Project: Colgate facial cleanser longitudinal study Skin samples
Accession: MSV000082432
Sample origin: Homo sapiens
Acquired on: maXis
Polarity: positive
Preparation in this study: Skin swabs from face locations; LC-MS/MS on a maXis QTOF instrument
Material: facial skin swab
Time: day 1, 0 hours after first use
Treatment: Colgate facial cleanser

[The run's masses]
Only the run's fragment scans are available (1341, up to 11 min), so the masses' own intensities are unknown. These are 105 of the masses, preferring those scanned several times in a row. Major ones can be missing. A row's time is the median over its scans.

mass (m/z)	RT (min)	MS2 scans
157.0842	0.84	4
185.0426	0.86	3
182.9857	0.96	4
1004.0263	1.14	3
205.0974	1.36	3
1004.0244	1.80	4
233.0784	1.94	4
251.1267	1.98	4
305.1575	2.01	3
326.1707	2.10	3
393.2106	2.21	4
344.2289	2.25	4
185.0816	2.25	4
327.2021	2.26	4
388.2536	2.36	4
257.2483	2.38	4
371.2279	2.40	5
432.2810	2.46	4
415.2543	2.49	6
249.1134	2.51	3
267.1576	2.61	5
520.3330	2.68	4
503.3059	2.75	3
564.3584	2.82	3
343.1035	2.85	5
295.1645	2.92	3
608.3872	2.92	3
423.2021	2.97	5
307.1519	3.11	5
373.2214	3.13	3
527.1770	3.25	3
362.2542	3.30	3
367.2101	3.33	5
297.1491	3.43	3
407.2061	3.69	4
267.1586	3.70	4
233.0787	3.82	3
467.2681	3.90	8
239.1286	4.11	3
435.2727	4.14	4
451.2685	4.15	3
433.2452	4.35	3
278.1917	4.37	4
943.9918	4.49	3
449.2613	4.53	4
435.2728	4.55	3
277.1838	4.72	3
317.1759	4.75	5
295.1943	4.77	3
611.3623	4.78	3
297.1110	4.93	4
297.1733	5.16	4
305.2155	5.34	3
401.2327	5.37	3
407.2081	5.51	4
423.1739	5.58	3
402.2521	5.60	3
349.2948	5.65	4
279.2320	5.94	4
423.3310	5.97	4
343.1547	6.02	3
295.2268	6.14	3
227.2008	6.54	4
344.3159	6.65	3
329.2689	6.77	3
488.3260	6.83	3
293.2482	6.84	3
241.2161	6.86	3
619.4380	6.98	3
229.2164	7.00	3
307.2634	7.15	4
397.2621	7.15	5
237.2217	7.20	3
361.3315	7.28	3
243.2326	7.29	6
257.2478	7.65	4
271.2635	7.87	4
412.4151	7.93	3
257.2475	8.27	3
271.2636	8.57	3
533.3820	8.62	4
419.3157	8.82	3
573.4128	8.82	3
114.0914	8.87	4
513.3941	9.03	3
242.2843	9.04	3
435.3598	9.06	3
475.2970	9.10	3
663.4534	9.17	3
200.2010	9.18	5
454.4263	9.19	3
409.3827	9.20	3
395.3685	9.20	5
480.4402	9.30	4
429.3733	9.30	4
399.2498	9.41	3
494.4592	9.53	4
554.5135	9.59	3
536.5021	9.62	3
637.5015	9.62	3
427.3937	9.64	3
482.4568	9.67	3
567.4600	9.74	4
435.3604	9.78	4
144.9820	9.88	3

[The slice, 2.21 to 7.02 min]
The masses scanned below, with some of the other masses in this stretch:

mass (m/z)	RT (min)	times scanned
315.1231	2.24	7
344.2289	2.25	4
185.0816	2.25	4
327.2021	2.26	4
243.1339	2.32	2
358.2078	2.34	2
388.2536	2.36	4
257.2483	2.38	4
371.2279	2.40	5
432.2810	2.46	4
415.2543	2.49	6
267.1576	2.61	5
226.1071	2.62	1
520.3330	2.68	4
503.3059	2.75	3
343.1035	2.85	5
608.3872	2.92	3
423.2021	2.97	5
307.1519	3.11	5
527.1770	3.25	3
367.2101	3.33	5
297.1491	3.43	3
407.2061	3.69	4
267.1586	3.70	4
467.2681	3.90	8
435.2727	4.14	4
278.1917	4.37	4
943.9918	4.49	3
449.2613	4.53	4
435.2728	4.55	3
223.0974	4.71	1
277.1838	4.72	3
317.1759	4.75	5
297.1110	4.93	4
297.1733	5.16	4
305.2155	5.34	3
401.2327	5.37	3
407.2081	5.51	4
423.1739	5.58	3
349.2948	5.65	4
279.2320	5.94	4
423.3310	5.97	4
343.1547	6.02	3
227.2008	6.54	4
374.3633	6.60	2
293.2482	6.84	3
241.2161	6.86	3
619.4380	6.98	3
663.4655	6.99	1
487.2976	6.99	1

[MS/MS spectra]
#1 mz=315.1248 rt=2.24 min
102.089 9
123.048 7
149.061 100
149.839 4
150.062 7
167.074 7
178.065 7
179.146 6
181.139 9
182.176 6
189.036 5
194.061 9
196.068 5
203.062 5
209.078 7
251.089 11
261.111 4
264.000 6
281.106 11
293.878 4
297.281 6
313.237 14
Tentative composition C18H19O5+. This scan alone may not settle the call.

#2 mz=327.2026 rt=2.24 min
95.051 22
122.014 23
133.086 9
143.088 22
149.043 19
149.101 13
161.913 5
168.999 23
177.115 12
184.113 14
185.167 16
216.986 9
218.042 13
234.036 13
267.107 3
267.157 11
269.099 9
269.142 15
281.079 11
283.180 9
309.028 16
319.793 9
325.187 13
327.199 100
Tentative composition C14H31O8+. This scan alone may not settle the call.

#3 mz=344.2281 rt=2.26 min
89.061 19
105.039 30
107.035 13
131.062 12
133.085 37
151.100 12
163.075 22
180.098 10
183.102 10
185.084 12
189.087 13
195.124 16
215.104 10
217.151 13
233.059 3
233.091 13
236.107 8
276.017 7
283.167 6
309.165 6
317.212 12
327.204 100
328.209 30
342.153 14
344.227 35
Tentative composition C14H34NO8+. This scan alone may not settle the call.

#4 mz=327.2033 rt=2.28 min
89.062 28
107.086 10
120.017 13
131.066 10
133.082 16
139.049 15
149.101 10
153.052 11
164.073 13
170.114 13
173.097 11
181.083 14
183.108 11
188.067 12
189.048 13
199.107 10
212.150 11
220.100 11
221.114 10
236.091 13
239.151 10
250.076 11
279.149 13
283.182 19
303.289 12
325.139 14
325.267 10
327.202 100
Tentative composition C14H31O8+. This scan alone may not settle the call. Some main peaks are unassigned, so the spectrum may be mixed.

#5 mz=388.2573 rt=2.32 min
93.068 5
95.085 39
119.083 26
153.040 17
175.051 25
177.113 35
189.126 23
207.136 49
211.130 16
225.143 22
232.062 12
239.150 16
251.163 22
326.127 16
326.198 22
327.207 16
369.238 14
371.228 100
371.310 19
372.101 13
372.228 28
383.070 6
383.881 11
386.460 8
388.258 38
Tentative composition C20H35N3NaO3+. This scan alone may not settle the call.
Peak formulas, by exact mass: 388.258 C20H35N3NaO3+ (precursor); 372.228 C19H31N3NaO3+ (CH4 lost); 371.228 C20H32N2NaO3+ (NH3 lost); 239.150 C14H20N2Na+ (C6H15NO3 lost); 211.130 C10H20NaO3+ (C10H15N3 lost); 95.085 C7H11+
Structure candidates for C20H35N3O3 [M+Na]+, most likely first: CCOC(=O)N1CCCC(N2CCC(C(=O)NC3(C)CCC3)CC2)CC1 0.10; C14:0 N-Acyl Histidine, CCCCCCCCCCCCCC(=O)NC(Cc1cnc[nH]1)C(=O)O 0.04; none of these 0.86

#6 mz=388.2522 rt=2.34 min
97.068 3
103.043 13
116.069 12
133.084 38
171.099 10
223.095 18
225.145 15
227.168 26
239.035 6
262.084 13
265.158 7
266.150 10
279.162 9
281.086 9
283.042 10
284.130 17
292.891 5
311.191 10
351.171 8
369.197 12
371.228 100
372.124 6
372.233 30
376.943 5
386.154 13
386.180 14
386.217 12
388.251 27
The ion is C16H38NO9+. This scan alone may not settle the call.

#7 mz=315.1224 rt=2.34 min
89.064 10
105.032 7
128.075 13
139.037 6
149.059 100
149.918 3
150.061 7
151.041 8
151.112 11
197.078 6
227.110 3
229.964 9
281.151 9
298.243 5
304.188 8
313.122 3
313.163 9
Tentatively Diethylene glycol dibenzoate, O=C(OCCOCCOC(=O)c1ccccc1)c1ccccc1 (C18H18O5, [M+H]+).
Peak formulas, by exact mass: 151.112 C10H15O+ (C8H4O4 lost); 149.059 C9H9O2+ (C9H10O3 lost)
Structure candidates for C18H18O5 [M+H]+, most likely first: Diethylene glycol dibenzoate, O=C(OCCOCCOC(=O)c1ccccc1)c1ccccc1 0.56; none of these 0.44

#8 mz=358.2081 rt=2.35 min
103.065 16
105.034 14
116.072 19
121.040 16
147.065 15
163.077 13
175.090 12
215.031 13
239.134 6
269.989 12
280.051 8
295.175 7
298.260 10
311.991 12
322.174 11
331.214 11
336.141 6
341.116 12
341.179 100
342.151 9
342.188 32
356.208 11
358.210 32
The ion is C15H28N5O5+. This scan alone may not settle the call.
Peak formulas, by exact mass: 341.179 C15H25N4O5+ (NH3 lost); 295.175 C14H23N4O3+ (CH5NO2 lost); 239.134 C7H19N4O5+ (C8H9N lost); 121.040 C6H5N2O+; 105.034 C7H5O+

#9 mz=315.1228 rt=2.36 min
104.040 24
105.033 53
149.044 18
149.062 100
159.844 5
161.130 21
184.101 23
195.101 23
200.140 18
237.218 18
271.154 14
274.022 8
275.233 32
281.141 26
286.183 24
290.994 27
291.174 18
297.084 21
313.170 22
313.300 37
Tentative composition C18H19O5+. Some main peaks are unassigned, so the spectrum may be mixed.

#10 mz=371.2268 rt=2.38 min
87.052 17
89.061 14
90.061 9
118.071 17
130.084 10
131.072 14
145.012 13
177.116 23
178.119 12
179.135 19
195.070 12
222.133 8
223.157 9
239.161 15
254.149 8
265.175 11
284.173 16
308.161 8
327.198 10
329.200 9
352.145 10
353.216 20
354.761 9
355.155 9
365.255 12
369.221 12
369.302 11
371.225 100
The ion is C16H35O9+. This scan alone may not settle the call. Some main peaks are unassigned, so the spectrum may be mixed.

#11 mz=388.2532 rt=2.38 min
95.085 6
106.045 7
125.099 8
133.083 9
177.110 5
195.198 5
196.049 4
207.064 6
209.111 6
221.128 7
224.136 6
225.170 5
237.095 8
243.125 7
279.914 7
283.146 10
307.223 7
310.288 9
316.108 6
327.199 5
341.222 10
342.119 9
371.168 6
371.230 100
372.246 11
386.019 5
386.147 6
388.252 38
Likely Octaethylene glycol, OCCOCCOCCOCCOCCOCCOCCOCCO (C16H34O9, [M+NH4]+). Likely class: Organooxygen compounds. This scan alone may not settle the call.
Peak formulas, by exact mass: 388.252 C16H38NO9+ (precursor); 371.230 C16H35O9+ (NH3 lost); 327.199 C14H31O8+ from *OCCOCCOCCOCCOCCOCCOCCO; 95.085 C7H11+
Structure candidates for C16H34O9 [M+NH4]+, most likely first: Octaethylene glycol, OCCOCCOCCOCCOCCOCCOCCOCCO 0.85; none of these 0.15

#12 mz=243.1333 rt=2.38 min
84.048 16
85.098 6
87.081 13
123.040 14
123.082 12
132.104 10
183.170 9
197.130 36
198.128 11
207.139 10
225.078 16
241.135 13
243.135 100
Tentative composition C11H19N2O4+.

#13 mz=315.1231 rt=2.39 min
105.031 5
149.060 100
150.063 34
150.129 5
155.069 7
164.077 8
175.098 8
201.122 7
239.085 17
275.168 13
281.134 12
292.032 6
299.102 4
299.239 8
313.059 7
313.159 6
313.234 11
Tentatively Diethylene glycol dibenzoate, O=C(OCCOCCOC(=O)c1ccccc1)c1ccccc1 (C18H18O5, [M+H]+).
Peak formulas, by exact mass: 155.069 C8H11O3+ (C10H8O2 lost); 149.060 C9H9O2+ (C9H10O3 lost)
Structure candidates for C18H18O5 [M+H]+, most likely first: Diethylene glycol dibenzoate, O=C(OCCOCCOC(=O)c1ccccc1)c1ccccc1 0.56; none of these 0.44

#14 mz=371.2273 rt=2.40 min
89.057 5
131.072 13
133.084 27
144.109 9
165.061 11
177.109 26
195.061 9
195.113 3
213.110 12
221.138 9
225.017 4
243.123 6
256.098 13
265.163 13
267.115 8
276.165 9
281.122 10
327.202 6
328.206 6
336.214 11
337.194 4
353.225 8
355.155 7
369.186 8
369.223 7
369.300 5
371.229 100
Appears at about the same time as scan 11, and the two masses fit one molecule, C16H34O9, as [M+NH4]+ there and [M+H]+ here. So this ion is probably C16H35O9+.

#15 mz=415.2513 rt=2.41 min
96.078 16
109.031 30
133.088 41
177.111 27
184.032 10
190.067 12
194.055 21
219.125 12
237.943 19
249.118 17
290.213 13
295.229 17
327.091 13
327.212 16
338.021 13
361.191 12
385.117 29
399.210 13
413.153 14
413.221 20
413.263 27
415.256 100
The ion is C18H39O10+. This scan alone may not settle the call. Some main peaks are unassigned, so the spectrum may be mixed.

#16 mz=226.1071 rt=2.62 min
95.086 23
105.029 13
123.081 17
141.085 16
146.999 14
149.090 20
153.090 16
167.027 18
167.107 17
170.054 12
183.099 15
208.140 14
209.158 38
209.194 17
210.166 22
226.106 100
Tentative composition C11H16NO4+. This ion alone may not settle the call.

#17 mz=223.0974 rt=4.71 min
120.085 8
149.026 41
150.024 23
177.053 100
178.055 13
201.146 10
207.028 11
Likely Diethyl phthalate, CCOC(=O)c1ccccc1C(=O)OCC (C12H14O4, [M+H]+). This scan alone may not settle the call.
Peak formulas, by exact mass: 177.053 C10H9O3+ (C2H6O lost)
Structure candidates for C12H14O4 [M+H]+, most likely first: Diethyl phthalate, CCOC(=O)c1ccccc1C(=O)OCC 0.87; none of these 0.13

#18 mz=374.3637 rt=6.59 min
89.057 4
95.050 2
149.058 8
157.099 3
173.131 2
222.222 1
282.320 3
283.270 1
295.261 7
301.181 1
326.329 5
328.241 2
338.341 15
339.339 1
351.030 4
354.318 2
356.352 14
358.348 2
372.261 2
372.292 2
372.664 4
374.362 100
Tentative composition C22H48NO3+. This scan alone may not settle the call.

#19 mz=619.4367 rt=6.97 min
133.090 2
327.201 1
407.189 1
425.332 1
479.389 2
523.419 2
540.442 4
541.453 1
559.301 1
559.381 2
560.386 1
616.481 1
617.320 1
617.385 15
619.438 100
The ion is C31H64NaO10+. This ion alone may not settle the call.

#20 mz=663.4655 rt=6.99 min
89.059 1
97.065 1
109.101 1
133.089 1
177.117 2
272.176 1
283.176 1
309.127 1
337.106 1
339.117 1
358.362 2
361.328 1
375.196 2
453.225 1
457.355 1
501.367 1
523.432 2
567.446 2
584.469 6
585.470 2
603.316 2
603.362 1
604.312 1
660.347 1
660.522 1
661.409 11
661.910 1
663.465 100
Tentative composition C33H68NaO11+. This ion alone may not settle the call.

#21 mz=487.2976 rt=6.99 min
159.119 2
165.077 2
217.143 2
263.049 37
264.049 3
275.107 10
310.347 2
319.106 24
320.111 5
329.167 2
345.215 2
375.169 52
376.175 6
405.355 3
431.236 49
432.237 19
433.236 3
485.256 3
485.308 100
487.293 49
Tentative composition C29H44O4P+. This scan alone may not settle the call.

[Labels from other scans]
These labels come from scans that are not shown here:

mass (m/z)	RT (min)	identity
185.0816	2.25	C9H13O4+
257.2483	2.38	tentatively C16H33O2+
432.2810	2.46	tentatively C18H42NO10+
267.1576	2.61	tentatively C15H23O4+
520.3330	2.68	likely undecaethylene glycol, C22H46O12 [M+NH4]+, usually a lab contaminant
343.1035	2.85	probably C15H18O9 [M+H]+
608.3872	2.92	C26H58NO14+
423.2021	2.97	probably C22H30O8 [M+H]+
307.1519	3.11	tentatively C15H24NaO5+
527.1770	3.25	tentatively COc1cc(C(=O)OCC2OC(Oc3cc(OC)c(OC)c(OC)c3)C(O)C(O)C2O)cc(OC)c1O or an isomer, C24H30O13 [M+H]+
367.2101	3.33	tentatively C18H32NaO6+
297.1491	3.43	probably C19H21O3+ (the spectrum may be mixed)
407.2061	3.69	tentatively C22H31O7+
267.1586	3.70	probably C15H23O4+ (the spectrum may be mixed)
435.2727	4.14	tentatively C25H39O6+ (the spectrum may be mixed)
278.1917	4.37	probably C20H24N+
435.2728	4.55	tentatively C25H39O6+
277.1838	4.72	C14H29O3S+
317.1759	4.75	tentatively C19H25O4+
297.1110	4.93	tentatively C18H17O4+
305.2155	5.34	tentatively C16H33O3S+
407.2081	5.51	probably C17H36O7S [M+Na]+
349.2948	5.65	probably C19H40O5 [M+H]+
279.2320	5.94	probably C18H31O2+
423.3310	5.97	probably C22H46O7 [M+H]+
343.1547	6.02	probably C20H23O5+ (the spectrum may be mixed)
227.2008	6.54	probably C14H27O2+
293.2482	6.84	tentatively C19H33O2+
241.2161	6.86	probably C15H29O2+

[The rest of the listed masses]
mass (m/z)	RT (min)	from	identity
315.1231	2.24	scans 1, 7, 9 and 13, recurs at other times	tentatively Diethylene glycol dibenzoate, C18H18O5 [M+H]+, usually a lab contaminant (perhaps background, or a peak's tail)
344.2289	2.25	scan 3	tentatively C14H34NO8+
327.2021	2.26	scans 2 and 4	tentatively C14H31O8+, in a PEG-type series, so probably a contaminant
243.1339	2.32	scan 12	tentatively C11H19N2O4+
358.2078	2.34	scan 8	probably C15H28N5O5+
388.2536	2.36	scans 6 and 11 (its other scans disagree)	likely Octaethylene glycol, C16H34O9 [M+NH4]+, usually a lab contaminant
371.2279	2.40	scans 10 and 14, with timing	probably [M+H]+ of the molecule that gives 388.2536 (likely Octaethylene glycol), usually a lab contaminant
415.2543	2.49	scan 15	probably C18H39O10+ (the spectrum may be mixed), in a PEG-type series, so probably a contaminant
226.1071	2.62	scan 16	tentatively C11H16NO4+
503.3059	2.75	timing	probably [M+H]+ of the molecule that gives 520.3330 (likely undecaethylene glycol), usually a lab contaminant
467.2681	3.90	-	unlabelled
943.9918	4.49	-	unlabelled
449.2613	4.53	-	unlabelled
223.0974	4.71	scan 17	likely Diethyl phthalate, C12H14O4 [M+H]+, usually a lab contaminant
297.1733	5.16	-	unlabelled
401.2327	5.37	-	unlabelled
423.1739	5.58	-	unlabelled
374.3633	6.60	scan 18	tentatively C22H48NO3+
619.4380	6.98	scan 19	probably C31H64NaO10+
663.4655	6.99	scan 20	tentatively C33H68NaO11+
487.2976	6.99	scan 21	tentatively C29H44O4P+

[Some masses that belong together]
- At 2.36 min, 2 masses probably come from one molecule, likely Octaethylene glycol (C16H34O9), usually a lab contaminant: 388.2536 [M+NH4]+ and 371.2279 [M+H]+.
- At 2.68 min, 2 masses probably come from one molecule, likely undecaethylene glycol (C22H46O12), usually a lab contaminant: 520.3330 [M+NH4]+ and 503.3059 [M+H]+.